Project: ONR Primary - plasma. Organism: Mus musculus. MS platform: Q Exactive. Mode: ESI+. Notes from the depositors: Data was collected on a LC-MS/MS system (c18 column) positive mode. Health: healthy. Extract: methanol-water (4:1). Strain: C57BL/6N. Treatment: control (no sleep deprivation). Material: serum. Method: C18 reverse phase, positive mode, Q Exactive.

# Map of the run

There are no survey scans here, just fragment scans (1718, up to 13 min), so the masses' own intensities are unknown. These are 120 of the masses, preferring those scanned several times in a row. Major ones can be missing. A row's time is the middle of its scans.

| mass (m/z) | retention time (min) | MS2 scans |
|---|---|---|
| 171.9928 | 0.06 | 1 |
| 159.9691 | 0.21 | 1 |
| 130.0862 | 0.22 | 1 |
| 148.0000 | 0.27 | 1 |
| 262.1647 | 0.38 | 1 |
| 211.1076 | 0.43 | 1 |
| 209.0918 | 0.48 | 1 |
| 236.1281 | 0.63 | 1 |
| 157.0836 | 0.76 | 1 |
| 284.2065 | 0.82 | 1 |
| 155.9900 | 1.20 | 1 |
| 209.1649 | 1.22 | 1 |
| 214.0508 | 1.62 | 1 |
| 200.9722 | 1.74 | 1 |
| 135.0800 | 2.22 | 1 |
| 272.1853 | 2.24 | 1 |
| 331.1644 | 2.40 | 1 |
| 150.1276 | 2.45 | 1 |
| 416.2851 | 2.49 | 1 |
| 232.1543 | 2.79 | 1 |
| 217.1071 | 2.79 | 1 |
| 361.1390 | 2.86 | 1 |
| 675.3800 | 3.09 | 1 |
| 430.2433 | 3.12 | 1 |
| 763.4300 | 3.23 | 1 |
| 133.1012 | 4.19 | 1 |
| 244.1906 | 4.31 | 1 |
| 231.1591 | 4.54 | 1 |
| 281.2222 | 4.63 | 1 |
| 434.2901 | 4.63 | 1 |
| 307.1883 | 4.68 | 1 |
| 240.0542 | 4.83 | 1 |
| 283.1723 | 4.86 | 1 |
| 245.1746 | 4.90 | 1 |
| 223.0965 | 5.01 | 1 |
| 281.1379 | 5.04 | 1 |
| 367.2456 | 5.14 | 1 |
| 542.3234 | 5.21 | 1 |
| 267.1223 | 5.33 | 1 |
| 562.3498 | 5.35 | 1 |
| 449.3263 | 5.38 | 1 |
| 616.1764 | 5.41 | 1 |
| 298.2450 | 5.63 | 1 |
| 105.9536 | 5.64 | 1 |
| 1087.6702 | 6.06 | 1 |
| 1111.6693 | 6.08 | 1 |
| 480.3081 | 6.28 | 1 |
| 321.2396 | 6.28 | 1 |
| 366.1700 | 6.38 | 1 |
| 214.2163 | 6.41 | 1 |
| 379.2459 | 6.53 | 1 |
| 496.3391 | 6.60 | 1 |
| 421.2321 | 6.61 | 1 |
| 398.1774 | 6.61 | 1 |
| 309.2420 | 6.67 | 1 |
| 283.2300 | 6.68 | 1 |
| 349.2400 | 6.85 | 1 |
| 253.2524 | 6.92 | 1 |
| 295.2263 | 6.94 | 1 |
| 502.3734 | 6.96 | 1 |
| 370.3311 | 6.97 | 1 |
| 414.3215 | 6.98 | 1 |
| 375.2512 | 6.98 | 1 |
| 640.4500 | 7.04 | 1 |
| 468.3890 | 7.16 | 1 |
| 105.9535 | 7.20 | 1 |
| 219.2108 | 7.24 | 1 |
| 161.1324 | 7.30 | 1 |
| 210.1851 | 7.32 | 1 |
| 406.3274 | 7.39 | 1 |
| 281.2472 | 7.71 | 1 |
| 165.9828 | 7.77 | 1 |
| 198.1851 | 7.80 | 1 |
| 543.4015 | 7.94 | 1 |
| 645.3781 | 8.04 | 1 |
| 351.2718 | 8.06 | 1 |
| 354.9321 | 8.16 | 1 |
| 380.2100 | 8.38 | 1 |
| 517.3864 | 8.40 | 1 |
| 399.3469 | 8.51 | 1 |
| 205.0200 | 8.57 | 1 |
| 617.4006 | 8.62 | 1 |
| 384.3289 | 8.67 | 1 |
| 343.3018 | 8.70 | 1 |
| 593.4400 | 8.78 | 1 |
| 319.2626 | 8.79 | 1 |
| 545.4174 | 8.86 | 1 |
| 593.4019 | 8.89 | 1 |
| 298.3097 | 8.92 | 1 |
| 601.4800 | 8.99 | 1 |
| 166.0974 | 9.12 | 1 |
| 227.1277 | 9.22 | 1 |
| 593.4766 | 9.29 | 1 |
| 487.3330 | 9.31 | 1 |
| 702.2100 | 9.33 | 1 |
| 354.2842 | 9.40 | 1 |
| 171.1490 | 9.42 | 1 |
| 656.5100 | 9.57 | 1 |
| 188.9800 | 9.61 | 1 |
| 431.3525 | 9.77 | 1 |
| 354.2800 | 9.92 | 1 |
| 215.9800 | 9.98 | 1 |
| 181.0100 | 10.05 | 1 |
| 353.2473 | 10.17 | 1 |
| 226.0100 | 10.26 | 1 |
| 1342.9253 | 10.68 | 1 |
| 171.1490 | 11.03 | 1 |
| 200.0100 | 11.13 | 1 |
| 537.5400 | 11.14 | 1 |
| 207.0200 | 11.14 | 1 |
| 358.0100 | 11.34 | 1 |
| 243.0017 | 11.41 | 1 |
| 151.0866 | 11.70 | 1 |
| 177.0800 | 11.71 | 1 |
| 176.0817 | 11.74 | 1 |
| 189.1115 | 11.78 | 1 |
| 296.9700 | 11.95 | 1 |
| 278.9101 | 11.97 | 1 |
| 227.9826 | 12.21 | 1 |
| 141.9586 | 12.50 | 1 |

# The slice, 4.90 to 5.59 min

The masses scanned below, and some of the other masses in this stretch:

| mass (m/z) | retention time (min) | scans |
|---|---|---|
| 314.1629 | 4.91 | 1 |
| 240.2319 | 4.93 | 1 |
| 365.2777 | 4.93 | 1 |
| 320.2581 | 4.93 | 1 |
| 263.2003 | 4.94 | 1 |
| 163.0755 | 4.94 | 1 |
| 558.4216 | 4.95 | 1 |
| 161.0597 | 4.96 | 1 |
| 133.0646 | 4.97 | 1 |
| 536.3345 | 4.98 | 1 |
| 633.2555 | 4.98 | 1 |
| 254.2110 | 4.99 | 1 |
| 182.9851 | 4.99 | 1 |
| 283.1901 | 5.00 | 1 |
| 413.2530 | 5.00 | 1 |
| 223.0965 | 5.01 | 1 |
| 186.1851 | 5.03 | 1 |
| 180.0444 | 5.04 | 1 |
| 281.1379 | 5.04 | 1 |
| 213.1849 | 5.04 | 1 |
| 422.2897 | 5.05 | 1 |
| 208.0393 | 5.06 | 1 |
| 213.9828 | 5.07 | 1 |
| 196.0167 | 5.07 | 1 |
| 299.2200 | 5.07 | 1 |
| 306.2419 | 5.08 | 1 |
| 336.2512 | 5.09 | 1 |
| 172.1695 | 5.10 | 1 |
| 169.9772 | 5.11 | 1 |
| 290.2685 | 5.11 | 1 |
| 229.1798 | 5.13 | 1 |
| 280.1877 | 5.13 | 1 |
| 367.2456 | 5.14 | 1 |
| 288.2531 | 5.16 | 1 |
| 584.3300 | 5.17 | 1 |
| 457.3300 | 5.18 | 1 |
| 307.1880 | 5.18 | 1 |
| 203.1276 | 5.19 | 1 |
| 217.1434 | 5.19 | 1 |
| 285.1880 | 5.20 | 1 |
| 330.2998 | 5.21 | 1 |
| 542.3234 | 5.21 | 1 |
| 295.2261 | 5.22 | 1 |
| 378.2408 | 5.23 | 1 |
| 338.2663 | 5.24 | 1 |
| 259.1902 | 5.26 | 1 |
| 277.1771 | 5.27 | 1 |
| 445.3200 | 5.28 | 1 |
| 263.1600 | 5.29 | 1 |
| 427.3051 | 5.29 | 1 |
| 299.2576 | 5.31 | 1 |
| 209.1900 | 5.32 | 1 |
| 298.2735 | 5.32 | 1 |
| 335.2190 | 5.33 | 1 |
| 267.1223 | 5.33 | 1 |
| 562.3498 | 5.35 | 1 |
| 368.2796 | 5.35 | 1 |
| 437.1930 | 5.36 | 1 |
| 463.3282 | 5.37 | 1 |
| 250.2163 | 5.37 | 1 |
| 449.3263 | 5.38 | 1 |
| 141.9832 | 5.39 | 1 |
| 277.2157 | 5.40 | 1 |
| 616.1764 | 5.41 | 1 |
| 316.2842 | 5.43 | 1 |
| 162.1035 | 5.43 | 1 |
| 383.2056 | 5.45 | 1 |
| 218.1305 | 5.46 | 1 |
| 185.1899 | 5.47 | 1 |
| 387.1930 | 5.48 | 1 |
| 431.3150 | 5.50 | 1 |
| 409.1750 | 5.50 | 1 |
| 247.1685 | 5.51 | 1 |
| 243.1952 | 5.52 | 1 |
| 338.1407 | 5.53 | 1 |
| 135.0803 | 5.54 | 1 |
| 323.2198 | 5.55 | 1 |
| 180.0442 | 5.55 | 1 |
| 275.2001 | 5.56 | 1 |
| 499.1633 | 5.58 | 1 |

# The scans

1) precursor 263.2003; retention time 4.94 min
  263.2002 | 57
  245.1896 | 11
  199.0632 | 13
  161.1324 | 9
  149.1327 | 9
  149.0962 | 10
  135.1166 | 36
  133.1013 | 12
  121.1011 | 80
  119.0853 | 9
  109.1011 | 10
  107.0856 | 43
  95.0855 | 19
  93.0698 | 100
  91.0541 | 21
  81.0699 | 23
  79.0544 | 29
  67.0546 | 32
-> Tentatively the lipid FA 17:3;O (C17H28O3, [M+H-H2O]+).
Annotated peaks:
  67.0546 = C5H7+
  79.0544 = C6H7+
  81.0699 = C6H9+
  91.0541 = C7H7+
  93.0698 = C7H9+
  95.0855 = C7H11+
  107.0856 = C8H11+
  109.1011 = C8H13+
  119.0853 = C9H11+
  121.1011 = C9H13+
  133.1013 = C10H13+
  135.1166 = C10H15+
  149.0962 = C10H13O+
  149.1327 = C11H17+
  161.1324 = C12H17+
  245.1896 = C17H25O+ loss of H2O
  263.2002 = C17H27O2+ precursor

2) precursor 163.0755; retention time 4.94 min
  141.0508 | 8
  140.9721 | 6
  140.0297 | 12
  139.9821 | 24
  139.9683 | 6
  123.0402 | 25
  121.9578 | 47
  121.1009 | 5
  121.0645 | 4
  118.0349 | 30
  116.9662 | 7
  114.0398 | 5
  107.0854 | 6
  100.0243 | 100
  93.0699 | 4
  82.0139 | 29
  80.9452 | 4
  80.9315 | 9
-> Small ions: 107.0854 C8H11+. No confident formula. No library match.

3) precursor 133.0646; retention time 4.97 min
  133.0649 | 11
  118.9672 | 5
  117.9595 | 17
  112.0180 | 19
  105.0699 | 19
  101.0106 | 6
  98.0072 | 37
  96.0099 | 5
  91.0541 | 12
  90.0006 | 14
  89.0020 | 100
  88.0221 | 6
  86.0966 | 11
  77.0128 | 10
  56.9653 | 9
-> Mass differences fit CO to 105.0699, C2H2O to 91.0541. Small ions: 105.0699 C8H9+, 91.0541 C7H7+, 86.0966 C5H12N+. No confident formula. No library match.

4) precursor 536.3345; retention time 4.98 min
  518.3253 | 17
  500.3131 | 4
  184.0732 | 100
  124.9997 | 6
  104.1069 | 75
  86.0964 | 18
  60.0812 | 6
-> Tentatively the lipid LPC 18:2;O (C26H50NO8P, [M+H]+).
Annotated peaks:
  60.0812 = C3H10N+
  86.0964 = C5H12N+
  104.1069 = C5H14NO+
  124.9997 = C2H6O4P+
  184.0732 = C5H15NO4P+
  518.3253 = C26H49NO7P+ loss of H2O

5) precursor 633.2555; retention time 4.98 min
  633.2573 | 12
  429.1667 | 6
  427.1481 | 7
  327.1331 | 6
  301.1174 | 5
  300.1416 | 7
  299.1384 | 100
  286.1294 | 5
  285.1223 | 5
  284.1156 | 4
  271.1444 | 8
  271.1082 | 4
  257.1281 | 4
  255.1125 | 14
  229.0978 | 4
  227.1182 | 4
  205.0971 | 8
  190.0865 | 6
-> Ion formula probably C33H37N4O9+.
Annotated peaks:
  190.0865 = C11H12NO2+
  205.0971 = C11H13N2O2+
  227.1182 = C14H15N2O+
  255.1125 = C15H15N2O2+
  271.1444 = C16H19N2O2+
  285.1223 = C16H17N2O3+
  286.1294 = C13H20NO6+
  299.1384 = C17H19N2O3+
  301.1174 = C16H17N2O4+
  327.1331 = C18H19N2O4+
  429.1667 = C22H25N2O7+
  633.2573 = C33H37N4O9+ precursor

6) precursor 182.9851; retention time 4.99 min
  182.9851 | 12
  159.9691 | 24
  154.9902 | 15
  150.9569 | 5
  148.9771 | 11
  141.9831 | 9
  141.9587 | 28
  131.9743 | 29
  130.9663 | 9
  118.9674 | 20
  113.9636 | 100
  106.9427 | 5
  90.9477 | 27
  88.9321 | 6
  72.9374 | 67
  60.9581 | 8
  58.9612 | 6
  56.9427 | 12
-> Reads as inorganic or metal-containing ion.

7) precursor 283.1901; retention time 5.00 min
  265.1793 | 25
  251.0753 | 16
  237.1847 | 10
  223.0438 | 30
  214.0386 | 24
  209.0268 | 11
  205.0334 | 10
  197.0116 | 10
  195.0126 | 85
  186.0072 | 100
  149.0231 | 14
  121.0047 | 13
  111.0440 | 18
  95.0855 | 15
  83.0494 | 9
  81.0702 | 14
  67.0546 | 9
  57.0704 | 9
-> Ion formula probably C16H27O4+. Much of the strong signal is not assigned to this ion.

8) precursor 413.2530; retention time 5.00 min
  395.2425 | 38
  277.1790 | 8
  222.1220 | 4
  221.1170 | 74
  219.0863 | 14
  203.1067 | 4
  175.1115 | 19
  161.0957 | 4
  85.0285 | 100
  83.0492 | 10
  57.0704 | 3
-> Ion formula probably C22H37O7+.
Annotated peaks:
  83.0492 = C5H7O+
  85.0285 = C4H5O2+
  175.1115 = C12H15O+
  219.0863 = C9H15O6+
  221.1170 = C13H17O3+
  277.1790 = C17H25O3+
  395.2425 = C22H35O6+ loss of H2O

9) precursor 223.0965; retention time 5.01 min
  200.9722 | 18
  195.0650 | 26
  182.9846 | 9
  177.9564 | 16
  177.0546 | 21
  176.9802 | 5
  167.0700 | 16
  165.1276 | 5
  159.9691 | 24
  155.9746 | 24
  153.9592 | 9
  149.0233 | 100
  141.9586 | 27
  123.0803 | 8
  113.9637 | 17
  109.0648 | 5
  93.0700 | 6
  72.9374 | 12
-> Ion C12H15O4+, likely [M+H]+ of C12H14O4; structure open.
Possible structures for C12H14O4 [M+H]+ (probability):
  Diethyl phthalate, CCOC(=O)c1ccccc1C(=O)OCC: 0.12
  something else: 0.88
Annotated peaks:
  93.0700 = C7H9+
  109.0648 = C7H9O+
  123.0803 = C8H11O+
  149.0233 = C8H5O3+ loss of C4H10O
  167.0700 = C9H11O3+ loss of C3H4O
  177.0546 = C10H9O3+ loss of C2H6O
  195.0650 = C10H11O4+ loss of C2H4

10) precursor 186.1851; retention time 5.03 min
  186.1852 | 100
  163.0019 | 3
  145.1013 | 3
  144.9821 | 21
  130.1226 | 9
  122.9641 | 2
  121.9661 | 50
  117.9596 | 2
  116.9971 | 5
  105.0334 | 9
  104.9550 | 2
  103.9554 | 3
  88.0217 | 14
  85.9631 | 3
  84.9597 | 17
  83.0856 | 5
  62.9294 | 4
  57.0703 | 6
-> Ion formula probably C11H24NO+. Much of the strong signal is not assigned to this ion.

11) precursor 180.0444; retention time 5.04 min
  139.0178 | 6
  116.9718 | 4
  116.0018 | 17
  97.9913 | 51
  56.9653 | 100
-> Reads as calcium adduct ion (CaC6H10N3O+).

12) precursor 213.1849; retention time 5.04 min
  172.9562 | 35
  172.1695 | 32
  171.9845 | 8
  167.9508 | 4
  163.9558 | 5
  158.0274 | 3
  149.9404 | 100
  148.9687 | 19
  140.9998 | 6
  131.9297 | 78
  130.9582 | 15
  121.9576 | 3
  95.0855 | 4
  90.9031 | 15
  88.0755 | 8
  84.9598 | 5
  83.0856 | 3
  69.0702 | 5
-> Reads as inorganic or metal-containing ion.

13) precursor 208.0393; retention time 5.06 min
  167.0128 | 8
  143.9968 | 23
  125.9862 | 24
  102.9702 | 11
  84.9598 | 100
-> Reads as calcium adduct ion (CaC7H10N3O2+).

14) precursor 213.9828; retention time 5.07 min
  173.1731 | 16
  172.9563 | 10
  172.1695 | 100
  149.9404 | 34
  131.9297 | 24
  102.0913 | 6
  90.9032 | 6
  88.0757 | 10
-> Reads as inorganic or metal-containing ion. A better scan would help confirm this.

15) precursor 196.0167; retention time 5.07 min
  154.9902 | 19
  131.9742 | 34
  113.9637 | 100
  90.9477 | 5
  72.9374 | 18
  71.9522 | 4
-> Reads as inorganic or metal-containing ion.

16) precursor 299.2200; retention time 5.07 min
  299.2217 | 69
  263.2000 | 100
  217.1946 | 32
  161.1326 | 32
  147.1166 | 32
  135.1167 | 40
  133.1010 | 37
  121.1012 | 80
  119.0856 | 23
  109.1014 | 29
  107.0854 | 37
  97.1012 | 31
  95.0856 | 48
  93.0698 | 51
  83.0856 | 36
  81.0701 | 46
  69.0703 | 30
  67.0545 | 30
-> Composition C17H31O4+; not identified further.
Annotated peaks:
  67.0545 = C5H7+
  69.0703 = C5H9+
  81.0701 = C6H9+
  83.0856 = C6H11+
  93.0698 = C7H9+
  95.0856 = C7H11+
  97.1012 = C7H13+
  107.0854 = C8H11+
  109.1014 = C8H13+
  119.0856 = C9H11+
  121.1012 = C9H13+
  133.1010 = C10H13+
  135.1167 = C10H15+
  147.1166 = C11H15+
  161.1326 = C12H17+
  217.1946 = C16H25+
  263.2000 = C17H27O2+ loss of 2 H2O
  299.2217 = C17H31O4+ precursor

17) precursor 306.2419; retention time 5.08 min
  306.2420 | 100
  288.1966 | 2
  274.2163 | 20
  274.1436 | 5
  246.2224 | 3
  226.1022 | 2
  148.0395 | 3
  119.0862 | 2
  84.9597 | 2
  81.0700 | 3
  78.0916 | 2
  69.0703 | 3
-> Ion formula probably C19H32NO2+.
Annotated peaks:
  69.0703 = C5H9+
  81.0700 = C6H9+
  119.0862 = C9H11+
  246.2224 = C17H28N+ loss of C2H4O2
  274.2163 = C18H28NO+ loss of CH4O
  306.2420 = C19H32NO2+ precursor

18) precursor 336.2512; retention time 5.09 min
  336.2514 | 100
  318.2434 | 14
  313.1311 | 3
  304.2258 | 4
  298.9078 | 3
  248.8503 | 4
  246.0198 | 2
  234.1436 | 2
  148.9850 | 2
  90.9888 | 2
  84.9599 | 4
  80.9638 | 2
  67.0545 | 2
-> Ion formula probably C18H35NNaO3+. A better scan would help confirm this.

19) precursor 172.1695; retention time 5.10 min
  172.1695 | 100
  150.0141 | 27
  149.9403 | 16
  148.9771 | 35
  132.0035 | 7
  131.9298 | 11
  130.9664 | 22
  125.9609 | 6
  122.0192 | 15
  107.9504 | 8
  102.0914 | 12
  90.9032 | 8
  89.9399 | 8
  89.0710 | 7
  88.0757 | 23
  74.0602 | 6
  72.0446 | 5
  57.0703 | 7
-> Ion C10H22NO+, likely [M+H]+ of C10H21NO; structure open.

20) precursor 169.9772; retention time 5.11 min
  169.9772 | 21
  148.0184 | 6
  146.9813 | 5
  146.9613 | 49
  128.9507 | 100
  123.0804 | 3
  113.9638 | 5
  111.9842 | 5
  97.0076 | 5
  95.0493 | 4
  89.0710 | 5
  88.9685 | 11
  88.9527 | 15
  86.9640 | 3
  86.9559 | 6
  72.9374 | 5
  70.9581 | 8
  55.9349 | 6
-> Reads as inorganic or metal-containing ion.

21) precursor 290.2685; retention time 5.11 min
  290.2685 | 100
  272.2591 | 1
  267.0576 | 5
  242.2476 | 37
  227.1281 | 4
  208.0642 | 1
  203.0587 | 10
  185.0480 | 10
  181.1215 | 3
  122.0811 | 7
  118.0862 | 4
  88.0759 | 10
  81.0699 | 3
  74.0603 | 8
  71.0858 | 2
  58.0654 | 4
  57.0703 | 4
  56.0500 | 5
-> Ion formula probably C16H36NO3+.
Annotated peaks:
  56.0500 = C3H6N+
  57.0703 = C4H9+
  58.0654 = C3H8N+
  71.0858 = C5H11+
  74.0603 = C3H8NO+
  81.0699 = C6H9+
  88.0759 = C4H10NO+
  118.0862 = C5H12NO2+
  122.0811 = C4H12NO3+
  242.2476 = C15H32NO+ loss of CH4O2
  272.2591 = C16H34NO2+ loss of H2O
  290.2685 = C16H36NO3+ precursor

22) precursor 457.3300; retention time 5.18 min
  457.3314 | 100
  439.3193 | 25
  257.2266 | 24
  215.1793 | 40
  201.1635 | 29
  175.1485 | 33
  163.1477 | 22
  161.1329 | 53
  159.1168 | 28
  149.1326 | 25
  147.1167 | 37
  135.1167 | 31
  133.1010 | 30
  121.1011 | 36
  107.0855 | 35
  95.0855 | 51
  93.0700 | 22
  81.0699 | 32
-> Composition C29H45O4+; not identified further.
Annotated peaks:
  81.0699 = C6H9+
  93.0700 = C7H9+
  95.0855 = C7H11+
  107.0855 = C8H11+
  121.1011 = C9H13+
  133.1010 = C10H13+
  135.1167 = C10H15+
  147.1167 = C11H15+
  149.1326 = C11H17+
  159.1168 = C12H15+
  161.1329 = C12H17+
  163.1477 = C12H19+
  175.1485 = C13H19+
  201.1635 = C15H21+
  215.1793 = C16H23+
  257.2266 = C19H29+
  439.3193 = C29H43O3+ loss of H2O
  457.3314 = C29H45O4+ precursor

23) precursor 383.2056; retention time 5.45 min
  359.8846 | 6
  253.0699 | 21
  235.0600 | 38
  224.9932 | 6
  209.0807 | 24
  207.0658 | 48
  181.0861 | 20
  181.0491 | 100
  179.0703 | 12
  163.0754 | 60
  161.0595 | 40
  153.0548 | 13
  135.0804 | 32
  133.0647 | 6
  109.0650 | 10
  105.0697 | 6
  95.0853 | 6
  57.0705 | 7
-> Ion formula probably C20H31O7+. Another ion of the same compound would help confirm this.
Annotated peaks:
  57.0705 = C4H9+
  95.0853 = C7H11+
  105.0697 = C8H9+
  109.0650 = C7H9O+
  133.0647 = C9H9O+
  135.0804 = C9H11O+
  153.0548 = C8H9O3+
  161.0595 = C10H9O2+
  163.0754 = C10H11O2+
  179.0703 = C10H11O3+
  181.0491 = C9H9O4+
  181.0861 = C10H13O3+
  207.0658 = C11H11O4+
  209.0807 = C11H13O4+
  253.0699 = C12H13O6+

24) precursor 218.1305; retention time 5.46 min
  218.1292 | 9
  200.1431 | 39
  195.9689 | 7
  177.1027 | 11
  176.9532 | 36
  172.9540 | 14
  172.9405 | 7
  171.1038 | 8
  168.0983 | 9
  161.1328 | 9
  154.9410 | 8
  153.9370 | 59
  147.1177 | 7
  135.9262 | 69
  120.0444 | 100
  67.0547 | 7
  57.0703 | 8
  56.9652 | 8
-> Small ions: 161.1328 C12H17+, 67.0547 C5H7+, 57.0703 C4H9+. No confident formula. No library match.

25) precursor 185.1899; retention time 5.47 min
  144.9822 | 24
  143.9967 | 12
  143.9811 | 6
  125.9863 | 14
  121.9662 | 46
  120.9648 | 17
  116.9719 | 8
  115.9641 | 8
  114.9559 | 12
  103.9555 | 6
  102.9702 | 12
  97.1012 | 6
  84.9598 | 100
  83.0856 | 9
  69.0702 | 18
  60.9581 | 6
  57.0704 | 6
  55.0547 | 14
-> Ion formula probably C12H25O+. Much of the strong signal is not assigned to this ion.

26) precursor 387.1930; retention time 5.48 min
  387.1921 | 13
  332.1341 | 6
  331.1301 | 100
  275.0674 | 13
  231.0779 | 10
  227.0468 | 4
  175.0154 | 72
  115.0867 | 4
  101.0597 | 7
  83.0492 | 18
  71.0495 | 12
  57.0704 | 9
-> Ion formula probably C21H27N2O5+.
Annotated peaks:
  57.0704 = C4H9+
  71.0495 = C4H7O+
  83.0492 = C5H7O+
  101.0597 = C5H9O2+
  275.0674 = C13H11N2O5+
  331.1301 = C17H19N2O5+ loss of C4H8
  387.1921 = C21H27N2O5+ precursor

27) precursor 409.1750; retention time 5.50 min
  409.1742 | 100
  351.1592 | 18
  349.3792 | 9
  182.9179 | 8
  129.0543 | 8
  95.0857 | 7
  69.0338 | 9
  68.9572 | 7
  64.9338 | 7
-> Ion formula probably C21H26N2NaO5+. Another ion of the same compound would help confirm this.

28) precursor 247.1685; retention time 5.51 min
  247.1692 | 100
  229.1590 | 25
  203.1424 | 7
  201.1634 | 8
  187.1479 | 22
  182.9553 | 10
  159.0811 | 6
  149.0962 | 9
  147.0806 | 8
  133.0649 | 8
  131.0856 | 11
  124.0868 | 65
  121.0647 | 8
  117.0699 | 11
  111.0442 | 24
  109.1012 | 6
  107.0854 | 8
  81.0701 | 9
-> Ion formula probably C16H23O2+.
Annotated peaks:
  81.0701 = C6H9+
  107.0854 = C8H11+
  109.1012 = C8H13+
  111.0442 = C6H7O2+
  117.0699 = C9H9+
  121.0647 = C8H9O+
  131.0856 = C10H11+
  133.0649 = C9H9O+
  147.0806 = C10H11O+
  149.0962 = C10H13O+ loss of C6H10O
  159.0811 = C11H11O+ loss of C5H12O
  187.1479 = C14H19+ loss of C2H4O2
  201.1634 = C15H21+ loss of CH2O2
  203.1424 = C14H19O+ loss of C2H4O
  229.1590 = C16H21O+ loss of H2O
  247.1692 = C16H23O2+ precursor

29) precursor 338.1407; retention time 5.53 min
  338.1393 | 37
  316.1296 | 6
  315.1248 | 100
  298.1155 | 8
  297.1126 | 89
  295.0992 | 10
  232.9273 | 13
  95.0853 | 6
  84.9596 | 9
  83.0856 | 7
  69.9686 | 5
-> Small ions: 95.0853 C7H11+, 83.0856 C6H11+. No confident formula. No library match.

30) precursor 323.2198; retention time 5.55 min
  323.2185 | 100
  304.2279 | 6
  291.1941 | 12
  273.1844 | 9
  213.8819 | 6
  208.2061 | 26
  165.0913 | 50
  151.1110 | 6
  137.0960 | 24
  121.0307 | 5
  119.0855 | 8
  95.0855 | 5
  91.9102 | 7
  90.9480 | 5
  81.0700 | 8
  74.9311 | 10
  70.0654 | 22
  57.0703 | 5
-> Mass differences fit CH4O to 291.1941. Small ions: 137.0960 C9H13O+, 119.0855 C9H11+, 95.0855 C7H11+, 81.0700 C6H9+, 70.0654 C4H8N+, 57.0703 C4H9+. No confident formula. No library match.

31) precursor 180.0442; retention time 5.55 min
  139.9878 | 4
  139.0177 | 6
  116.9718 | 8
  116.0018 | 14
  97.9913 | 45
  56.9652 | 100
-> Reads as calcium adduct ion (CaC6H10N3O+).

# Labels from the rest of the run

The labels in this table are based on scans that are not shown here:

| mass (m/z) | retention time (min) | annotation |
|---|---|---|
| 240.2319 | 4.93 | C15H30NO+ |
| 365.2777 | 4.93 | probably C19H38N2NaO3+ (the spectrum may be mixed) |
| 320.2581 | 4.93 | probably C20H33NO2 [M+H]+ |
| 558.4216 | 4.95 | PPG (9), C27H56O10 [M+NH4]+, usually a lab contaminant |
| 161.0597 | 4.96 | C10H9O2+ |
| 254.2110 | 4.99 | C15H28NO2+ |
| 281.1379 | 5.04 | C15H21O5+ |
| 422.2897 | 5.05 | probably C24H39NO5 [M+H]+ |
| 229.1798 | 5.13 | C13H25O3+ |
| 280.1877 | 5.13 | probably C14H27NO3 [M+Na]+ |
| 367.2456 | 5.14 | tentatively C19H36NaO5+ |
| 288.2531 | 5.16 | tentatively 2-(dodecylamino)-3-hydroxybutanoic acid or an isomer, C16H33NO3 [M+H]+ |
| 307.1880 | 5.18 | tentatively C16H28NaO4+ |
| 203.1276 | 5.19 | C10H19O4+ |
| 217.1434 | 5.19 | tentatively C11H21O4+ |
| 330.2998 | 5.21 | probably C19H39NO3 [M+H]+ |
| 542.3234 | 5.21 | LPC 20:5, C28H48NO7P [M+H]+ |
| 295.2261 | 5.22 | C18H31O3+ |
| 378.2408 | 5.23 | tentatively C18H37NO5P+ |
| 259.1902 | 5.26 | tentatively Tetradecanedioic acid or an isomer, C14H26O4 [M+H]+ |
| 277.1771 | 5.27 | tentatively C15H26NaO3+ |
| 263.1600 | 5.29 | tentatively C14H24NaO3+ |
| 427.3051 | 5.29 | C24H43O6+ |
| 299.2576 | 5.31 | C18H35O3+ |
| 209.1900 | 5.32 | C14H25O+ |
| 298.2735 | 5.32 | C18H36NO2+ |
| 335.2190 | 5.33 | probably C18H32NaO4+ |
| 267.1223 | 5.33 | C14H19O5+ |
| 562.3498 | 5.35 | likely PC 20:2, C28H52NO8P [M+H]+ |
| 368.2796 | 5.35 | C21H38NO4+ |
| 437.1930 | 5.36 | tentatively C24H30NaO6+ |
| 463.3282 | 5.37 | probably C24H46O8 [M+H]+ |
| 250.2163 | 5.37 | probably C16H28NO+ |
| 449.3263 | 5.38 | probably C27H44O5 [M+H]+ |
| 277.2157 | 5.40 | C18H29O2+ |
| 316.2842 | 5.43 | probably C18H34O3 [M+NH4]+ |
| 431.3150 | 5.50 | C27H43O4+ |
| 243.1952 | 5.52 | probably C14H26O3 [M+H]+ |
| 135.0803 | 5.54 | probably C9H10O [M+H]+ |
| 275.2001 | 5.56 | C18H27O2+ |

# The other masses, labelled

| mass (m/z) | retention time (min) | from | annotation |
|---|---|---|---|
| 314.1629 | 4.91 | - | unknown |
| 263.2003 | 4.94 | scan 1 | tentatively FA 17:3;O, C17H28O3 [M+H-H2O]+ |
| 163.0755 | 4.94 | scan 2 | unknown |
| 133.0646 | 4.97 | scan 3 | unknown |
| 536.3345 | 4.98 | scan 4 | tentatively LPC 18:2;O, C26H50NO8P [M+H]+ |
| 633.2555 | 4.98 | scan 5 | tentatively C33H37N4O9+ |
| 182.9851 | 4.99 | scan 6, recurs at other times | probably an inorganic or metal-containing ion (perhaps background, or a peak's tail) |
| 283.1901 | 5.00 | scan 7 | tentatively C16H27O4+ (the spectrum may be mixed) |
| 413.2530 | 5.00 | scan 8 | tentatively C22H37O7+ |
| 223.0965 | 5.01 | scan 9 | probably C12H14O4 [M+H]+ |
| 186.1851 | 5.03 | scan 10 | tentatively C11H24NO+ (the spectrum may be mixed) |
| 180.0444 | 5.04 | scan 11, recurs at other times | probably a calcium adduct ion (perhaps background, or a peak's tail) |
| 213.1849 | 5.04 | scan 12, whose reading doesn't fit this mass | unknown |
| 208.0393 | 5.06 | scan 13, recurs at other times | probably a calcium adduct ion (perhaps background, or a peak's tail) |
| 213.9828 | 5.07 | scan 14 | probably an inorganic or metal-containing ion |
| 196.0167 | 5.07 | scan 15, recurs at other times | probably an inorganic or metal-containing ion (perhaps background, or a peak's tail) |
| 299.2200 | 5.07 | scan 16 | C17H31O4+ |
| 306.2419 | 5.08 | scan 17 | tentatively C19H32NO2+ |
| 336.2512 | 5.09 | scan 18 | tentatively C18H35NNaO3+ |
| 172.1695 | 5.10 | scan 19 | probably C10H21NO [M+H]+ |
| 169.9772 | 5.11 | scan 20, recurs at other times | probably an inorganic or metal-containing ion (perhaps background, or a peak's tail) |
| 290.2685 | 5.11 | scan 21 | tentatively C16H36NO3+ |
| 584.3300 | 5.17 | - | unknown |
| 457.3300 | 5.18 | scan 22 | C29H45O4+ |
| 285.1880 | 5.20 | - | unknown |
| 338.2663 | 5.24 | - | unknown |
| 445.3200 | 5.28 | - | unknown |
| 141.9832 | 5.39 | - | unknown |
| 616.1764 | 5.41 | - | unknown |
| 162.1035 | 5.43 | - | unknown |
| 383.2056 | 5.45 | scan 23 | tentatively C20H31O7+ |
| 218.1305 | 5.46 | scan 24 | unknown |
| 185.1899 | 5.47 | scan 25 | tentatively C12H25O+ (the spectrum may be mixed) |
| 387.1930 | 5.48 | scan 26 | tentatively C21H27N2O5+ |
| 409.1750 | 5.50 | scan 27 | tentatively C21H26N2NaO5+ |
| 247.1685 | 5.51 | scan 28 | tentatively C16H23O2+ |
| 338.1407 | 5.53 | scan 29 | unknown |
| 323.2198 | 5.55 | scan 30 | unknown |
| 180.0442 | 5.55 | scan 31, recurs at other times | probably a calcium adduct ion (perhaps background, or a peak's tail) |
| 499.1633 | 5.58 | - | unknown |